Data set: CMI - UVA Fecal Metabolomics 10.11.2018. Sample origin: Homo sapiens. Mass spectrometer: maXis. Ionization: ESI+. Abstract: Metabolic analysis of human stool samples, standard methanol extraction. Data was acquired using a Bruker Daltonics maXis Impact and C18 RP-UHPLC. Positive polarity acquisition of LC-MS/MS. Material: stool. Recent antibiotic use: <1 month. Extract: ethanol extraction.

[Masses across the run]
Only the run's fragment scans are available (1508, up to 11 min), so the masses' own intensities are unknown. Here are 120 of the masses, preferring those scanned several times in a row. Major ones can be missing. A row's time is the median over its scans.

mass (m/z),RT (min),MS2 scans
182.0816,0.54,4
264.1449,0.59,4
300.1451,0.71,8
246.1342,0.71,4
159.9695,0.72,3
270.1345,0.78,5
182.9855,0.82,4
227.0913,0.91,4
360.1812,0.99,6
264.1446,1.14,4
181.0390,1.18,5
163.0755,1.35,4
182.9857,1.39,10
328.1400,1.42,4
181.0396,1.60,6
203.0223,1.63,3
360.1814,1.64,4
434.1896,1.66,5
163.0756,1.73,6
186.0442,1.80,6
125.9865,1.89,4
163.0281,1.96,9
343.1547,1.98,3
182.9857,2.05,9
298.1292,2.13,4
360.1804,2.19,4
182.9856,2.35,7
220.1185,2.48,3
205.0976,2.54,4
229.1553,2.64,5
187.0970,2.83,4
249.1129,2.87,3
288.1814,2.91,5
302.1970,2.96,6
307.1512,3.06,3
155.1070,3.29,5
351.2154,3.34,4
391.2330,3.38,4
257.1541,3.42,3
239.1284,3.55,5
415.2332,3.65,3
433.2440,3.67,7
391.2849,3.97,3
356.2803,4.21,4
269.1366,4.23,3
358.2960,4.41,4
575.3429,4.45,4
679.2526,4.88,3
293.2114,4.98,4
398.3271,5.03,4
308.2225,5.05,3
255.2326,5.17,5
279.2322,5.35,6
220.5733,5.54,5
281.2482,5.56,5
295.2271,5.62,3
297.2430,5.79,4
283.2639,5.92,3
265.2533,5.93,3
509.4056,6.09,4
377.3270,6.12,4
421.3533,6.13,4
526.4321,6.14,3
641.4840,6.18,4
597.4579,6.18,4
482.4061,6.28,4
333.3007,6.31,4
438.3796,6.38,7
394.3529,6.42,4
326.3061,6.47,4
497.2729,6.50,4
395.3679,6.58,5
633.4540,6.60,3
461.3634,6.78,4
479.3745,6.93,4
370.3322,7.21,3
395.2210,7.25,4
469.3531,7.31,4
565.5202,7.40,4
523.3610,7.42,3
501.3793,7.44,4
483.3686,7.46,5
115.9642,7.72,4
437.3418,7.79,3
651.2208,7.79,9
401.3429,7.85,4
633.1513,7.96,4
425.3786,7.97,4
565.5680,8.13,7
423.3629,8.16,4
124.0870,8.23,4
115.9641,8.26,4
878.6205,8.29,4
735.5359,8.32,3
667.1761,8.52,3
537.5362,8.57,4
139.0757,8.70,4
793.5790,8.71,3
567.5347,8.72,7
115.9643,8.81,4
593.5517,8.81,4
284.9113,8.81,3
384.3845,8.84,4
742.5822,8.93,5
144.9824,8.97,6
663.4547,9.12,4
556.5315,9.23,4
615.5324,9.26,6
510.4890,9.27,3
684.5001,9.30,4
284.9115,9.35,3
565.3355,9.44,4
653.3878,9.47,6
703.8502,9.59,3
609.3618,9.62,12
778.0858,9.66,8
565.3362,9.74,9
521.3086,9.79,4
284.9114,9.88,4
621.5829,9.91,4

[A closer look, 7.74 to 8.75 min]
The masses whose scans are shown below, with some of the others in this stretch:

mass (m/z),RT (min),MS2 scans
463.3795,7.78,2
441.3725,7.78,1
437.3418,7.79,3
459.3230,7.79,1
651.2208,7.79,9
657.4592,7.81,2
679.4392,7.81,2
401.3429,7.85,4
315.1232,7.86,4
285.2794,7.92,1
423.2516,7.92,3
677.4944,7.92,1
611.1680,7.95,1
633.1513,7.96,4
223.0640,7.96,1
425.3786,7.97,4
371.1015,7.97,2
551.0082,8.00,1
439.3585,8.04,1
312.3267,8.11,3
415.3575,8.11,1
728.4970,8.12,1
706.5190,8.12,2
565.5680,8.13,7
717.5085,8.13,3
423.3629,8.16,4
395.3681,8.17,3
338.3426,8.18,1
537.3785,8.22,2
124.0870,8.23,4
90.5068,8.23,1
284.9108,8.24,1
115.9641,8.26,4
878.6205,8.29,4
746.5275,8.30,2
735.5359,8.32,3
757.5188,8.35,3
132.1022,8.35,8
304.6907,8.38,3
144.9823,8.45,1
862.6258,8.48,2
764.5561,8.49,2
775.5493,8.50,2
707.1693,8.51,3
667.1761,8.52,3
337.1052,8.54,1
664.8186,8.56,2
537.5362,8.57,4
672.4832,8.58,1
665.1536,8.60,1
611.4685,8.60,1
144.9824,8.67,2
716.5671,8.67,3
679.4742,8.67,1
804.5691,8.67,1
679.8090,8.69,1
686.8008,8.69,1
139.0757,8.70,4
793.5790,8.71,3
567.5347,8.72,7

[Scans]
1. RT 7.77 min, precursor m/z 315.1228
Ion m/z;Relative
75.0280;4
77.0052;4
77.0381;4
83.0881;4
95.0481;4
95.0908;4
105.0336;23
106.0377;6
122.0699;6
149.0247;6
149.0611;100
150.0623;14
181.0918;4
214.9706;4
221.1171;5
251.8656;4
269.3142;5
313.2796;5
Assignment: Ion formula C18H19O5+; adduct and structure open. This scan alone may not settle the call.

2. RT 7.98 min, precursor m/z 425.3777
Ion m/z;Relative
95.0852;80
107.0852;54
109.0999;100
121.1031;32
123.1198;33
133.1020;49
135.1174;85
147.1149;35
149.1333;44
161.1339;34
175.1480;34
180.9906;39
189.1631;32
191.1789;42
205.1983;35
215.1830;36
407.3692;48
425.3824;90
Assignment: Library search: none. No formula scored well. Low-mass fragments fit 149.1333 C11H17+, 135.1174 C10H15+, 133.1020 C10H13+, 107.0852 C8H11+, 95.0852 C7H11+.

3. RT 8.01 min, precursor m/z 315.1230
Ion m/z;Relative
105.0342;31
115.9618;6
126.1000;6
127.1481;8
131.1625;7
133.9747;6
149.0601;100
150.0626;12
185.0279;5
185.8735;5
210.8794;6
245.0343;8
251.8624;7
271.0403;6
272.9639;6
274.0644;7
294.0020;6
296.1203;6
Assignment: Tentatively Diethylene glycol dibenzoate, O=C(OCCOCCOC(=O)c1ccccc1)c1ccccc1 or a related isomer (C18H18O5, [M+H]+).
Possible structures for C18H18O5 [M+H]+ (probability):
- Diethylene glycol dibenzoate, O=C(OCCOCCOC(=O)c1ccccc1)c1ccccc1: 45%
- not listed: 55%
Annotated peaks:
- 105.0342 C7H5O+
- 149.0601 C9H9O2+

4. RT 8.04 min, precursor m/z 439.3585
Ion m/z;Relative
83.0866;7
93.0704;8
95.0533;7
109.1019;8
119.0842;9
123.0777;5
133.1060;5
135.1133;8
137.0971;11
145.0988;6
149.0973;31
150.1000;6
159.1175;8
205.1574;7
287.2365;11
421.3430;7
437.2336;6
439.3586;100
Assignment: Ion formula C30H47O2+; adduct and structure open.

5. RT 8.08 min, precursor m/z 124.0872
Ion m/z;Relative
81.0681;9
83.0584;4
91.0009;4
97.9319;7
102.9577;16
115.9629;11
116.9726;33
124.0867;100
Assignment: Reads as inorganic or metal-containing ion.

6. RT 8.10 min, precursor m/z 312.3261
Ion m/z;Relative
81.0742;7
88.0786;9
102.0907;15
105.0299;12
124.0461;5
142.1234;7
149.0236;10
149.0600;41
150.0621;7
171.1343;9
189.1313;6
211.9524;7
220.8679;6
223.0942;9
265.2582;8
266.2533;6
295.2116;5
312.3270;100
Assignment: Ion formula probably C20H42NO+. This scan alone may not settle the call.

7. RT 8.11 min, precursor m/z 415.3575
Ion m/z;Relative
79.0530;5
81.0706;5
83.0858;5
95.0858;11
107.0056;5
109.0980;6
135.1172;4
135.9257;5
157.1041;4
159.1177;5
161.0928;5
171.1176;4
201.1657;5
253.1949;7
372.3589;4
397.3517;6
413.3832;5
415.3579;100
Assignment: Ion formula C28H47O2+; adduct and structure open.

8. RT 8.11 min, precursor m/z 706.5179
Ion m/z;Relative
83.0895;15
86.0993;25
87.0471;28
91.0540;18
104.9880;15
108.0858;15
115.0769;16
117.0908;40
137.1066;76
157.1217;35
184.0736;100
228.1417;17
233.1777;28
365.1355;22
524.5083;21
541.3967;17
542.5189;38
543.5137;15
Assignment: Ion formula probably C41H73NO6P+.

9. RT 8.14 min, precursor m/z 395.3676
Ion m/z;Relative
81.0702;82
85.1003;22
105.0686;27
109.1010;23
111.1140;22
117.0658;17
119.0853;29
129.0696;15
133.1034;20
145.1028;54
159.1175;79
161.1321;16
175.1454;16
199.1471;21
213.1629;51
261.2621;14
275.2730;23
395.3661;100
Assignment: Ion formula C29H47+; adduct and structure open.

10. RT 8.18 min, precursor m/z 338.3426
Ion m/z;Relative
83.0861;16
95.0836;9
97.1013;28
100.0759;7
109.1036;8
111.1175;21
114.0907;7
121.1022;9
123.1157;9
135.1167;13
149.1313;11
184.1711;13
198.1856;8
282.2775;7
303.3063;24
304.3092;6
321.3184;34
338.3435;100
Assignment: Ion formula C22H44NO+; adduct and structure open.
Annotated peaks:
- 83.0861 C6H11+
- 97.1013 C7H13+
- 100.0759 C5H10NO+
- 111.1175 C8H15+
- 114.0907 C6H12NO+
- 121.1022 C9H13+
- 135.1167 C10H15+
- 198.1856 C12H24NO+
- 303.3063 C22H39+ (H2O + NH3 lost)
- 338.3435 precursor

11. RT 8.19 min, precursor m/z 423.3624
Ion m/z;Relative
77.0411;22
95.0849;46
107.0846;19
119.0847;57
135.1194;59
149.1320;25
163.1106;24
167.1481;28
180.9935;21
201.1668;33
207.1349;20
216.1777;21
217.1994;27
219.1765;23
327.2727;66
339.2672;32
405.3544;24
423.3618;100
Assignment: Ion formula C30H47O+; adduct and structure open. This scan alone may not settle the call. Much of the strong signal is not assigned to this ion.

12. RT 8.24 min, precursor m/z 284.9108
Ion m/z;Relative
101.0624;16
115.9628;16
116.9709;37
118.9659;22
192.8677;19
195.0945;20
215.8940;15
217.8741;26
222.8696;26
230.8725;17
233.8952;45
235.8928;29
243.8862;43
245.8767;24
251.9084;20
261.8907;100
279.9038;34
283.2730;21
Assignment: Reads as inorganic or metal-containing ion.

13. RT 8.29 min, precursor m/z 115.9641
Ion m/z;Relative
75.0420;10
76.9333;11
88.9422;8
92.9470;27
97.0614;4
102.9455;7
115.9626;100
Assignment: Reads as inorganic or metal-containing ion. This scan alone may not settle the call.

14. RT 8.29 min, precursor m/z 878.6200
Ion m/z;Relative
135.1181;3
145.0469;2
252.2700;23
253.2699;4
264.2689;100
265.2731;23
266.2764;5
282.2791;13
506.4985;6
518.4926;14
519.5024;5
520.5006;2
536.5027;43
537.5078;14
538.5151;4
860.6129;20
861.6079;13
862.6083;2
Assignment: A weak lead: Hex2Cer 34:1;O3, C46H87NO14, [M+H]+.
Annotated peaks:
- 252.2700 C17H34N+
- 264.2689 C18H34N+
- 282.2791 C18H36NO+
- 518.4926 C34H64NO2+
- 536.5027 C34H66NO3+
- 860.6129 C46H86NO13+ (H2O lost)

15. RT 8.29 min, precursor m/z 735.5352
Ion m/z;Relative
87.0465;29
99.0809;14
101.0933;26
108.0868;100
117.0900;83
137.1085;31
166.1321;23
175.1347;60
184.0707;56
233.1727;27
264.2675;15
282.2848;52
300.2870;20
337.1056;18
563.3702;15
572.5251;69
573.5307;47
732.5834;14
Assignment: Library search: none. No formula scored well. Low-mass fragments fit 99.0809 C6H11O+.

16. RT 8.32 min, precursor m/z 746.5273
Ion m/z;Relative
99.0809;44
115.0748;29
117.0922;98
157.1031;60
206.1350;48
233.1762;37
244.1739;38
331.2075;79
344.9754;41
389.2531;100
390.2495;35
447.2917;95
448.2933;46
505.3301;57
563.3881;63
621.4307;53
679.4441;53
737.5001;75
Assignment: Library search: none. No formula scored well. Low-mass fragments fit 99.0809 C6H11O+.

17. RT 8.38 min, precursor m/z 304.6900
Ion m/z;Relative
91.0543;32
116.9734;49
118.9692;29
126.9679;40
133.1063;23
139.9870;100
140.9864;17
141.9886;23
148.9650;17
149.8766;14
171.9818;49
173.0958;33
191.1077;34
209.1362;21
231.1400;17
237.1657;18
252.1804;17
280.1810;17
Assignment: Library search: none. No formula scored well. Low-mass fragments fit 91.0543 C7H7+.

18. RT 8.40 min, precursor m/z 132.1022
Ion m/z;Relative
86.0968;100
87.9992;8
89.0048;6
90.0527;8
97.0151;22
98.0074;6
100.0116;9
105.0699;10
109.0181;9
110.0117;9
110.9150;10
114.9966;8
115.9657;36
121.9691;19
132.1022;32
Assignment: Ion C6H14NO2+, likely [M+H]+ of C6H13NO2; structure open. This scan alone may not settle the call.
Possible structures for C6H13NO2 [M+H]+ (probability):
- Leucine, CC(C)CC(N)C(=O)O: 26%
- Isoleucine, CCC(C)C(N)C(=O)O: 4%
- not listed: 70%
Annotated peaks:
- 86.0968 C5H12N+ (CH2O2 lost)
- 132.1022 precursor

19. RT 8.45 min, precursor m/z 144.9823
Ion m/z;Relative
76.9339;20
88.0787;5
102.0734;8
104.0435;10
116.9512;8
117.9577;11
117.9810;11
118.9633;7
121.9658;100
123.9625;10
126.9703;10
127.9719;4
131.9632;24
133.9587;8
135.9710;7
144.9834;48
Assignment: Reads as inorganic or metal-containing ion.

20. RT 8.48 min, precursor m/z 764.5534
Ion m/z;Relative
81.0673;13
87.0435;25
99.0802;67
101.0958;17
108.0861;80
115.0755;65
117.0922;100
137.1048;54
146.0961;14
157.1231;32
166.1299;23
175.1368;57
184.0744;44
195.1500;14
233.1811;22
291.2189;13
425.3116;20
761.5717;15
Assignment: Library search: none. No formula scored well. Low-mass fragments fit 157.1231 C9H17O2+, 146.0961 C10H12N+, 115.0755 C6H11O2+, 87.0435 C4H7O2+.

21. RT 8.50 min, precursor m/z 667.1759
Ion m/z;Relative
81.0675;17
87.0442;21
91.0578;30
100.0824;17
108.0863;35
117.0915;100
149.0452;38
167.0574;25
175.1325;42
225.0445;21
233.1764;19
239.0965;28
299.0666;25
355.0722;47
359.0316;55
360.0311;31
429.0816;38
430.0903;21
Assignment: Reads as siloxane background ion. This scan alone may not settle the call.

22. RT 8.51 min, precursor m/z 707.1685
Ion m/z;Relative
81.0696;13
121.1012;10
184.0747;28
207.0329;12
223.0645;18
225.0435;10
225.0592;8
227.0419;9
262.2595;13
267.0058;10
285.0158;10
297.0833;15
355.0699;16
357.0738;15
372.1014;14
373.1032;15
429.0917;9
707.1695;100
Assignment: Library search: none. No formula scored well. Low-mass fragments fit 121.1012 C9H13+, 81.0696 C6H9+.

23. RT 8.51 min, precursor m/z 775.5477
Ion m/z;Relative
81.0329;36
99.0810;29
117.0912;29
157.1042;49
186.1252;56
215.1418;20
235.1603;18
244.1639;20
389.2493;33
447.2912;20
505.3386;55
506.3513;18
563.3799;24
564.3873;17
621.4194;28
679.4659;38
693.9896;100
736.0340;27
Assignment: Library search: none. No formula scored well. Low-mass fragments fit 117.0912 C6H13O2+, 99.0810 C6H11O+.

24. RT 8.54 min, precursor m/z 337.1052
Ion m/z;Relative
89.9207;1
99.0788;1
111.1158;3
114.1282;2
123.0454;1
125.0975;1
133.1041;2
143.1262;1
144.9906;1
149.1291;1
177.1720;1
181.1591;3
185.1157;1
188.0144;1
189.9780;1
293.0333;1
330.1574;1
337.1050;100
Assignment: Ion formula probably C18H18NaO5+. This scan alone may not settle the call.

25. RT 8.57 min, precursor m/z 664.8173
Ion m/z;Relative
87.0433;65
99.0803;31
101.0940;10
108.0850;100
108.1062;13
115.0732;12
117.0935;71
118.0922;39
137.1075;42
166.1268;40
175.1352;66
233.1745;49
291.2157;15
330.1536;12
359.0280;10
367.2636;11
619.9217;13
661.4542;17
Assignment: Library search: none. No formula scored well. Low-mass fragments fit 137.1075 C8H13N2+.

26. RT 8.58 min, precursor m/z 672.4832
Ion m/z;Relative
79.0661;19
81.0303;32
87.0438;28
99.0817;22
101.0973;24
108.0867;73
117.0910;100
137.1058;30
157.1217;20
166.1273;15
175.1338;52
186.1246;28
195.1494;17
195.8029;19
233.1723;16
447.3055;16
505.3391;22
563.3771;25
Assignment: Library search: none. No formula scored well. Low-mass fragments fit 117.0910 C6H13O2+, 87.0438 C4H7O2+.

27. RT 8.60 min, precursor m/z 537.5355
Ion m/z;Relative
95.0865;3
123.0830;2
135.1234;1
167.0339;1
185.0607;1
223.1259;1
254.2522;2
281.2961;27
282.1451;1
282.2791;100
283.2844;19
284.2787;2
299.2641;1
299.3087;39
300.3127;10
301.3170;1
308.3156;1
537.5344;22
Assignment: Ion C34H69N2O2+, likely [M+H]+ of C34H68N2O2; structure open. This scan alone may not settle the call.
Possible structures for C34H68N2O2 [M+H]+ (probability):
- N-[2-(hexadecanoylamino)ethyl]hexadecanamide, CCCCCCCCCCCCCCCC(=O)NCCNC(=O)CCCCCCCCCCCCCCC: 18%
- 2-hexyl-N-[2-(2-hexyldecanoylamino)ethyl]decanamide, CCCCCCCCC(CCCCCC)C(=O)NCCNC(=O)C(CCCCCC)CCCCCCCC: 4%
- not listed: 78%
Annotated peaks:
- 281.2961 C18H37N2+
- 282.2791 C18H36NO+
- 537.5344 precursor

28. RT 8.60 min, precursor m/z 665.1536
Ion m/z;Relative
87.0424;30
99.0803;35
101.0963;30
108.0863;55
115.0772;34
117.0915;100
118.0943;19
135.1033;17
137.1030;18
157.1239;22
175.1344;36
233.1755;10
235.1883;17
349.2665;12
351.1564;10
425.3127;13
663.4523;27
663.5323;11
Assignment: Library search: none. No formula scored well. Low-mass fragments fit 117.0915 C6H13O2+, 101.0963 C6H13O+.

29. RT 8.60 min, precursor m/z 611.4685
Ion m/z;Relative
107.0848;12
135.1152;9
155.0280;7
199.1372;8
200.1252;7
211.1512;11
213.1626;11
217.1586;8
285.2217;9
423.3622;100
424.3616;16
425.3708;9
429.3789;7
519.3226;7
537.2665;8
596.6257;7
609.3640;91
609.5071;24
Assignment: Ion formula C39H63O5+; adduct and structure open.

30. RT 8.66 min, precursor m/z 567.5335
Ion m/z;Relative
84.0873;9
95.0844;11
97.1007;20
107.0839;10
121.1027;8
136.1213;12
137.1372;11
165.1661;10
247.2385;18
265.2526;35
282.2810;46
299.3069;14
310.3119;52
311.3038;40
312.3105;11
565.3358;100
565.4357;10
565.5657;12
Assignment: Ion formula C36H71O4+; adduct and structure open. This scan alone may not settle the call. Much of the strong signal is not assigned to this ion.

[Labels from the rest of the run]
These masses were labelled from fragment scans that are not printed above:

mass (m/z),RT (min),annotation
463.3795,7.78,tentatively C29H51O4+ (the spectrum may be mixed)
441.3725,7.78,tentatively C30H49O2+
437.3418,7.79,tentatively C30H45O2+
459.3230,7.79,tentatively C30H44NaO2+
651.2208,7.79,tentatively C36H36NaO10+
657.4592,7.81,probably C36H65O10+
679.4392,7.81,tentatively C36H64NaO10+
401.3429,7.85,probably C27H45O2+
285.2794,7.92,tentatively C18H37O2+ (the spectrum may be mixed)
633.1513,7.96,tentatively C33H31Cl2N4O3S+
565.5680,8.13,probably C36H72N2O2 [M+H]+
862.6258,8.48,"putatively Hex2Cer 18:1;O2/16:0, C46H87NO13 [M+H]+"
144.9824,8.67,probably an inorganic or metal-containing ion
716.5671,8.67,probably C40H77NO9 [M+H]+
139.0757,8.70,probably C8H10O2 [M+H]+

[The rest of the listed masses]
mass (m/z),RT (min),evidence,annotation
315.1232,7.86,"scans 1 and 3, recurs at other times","tentatively Diethylene glycol dibenzoate or an isomer, C18H18O5 [M+H]+, usually a lab contaminant (perhaps background, or a peak's tail)"
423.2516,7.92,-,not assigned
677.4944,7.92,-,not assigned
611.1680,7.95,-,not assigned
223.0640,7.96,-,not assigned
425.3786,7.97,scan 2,not assigned
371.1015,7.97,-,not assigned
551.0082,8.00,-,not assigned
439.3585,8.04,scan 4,probably C30H47O2+
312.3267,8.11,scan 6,tentatively C20H42NO+
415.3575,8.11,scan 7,probably C28H47O2+
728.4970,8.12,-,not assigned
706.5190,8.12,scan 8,tentatively C41H73NO6P+
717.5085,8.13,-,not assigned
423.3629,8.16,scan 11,probably C30H47O+ (the spectrum may be mixed)
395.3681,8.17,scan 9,probably C29H47+
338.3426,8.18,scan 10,C22H44NO+
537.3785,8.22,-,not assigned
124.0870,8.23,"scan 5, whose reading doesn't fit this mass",not assigned
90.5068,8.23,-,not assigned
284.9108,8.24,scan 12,probably an inorganic or metal-containing ion
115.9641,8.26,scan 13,probably an inorganic or metal-containing ion
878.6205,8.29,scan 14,"tentatively Hex2Cer 34:1;O3, C46H87NO14 [M+H]+"
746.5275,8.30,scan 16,not assigned
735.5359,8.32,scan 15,not assigned
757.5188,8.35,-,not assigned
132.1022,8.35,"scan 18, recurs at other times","probably C6H13NO2 [M+H]+ (perhaps background, or a peak's tail)"
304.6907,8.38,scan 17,not assigned
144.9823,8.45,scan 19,probably an inorganic or metal-containing ion
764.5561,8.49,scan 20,not assigned
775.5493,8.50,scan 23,not assigned
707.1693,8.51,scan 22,not assigned
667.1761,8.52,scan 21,probably a siloxane background ion
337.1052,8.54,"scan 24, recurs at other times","tentatively C18H18NaO5+ (perhaps background, or a peak's tail)"
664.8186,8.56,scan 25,not assigned
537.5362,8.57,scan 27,probably C34H68N2O2 [M+H]+
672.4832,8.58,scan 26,not assigned
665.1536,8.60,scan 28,not assigned
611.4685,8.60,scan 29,probably C39H63O5+
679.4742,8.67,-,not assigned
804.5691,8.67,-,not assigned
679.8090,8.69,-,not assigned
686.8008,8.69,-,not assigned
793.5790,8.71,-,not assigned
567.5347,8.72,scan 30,probably C36H71O4+ (the spectrum may be mixed)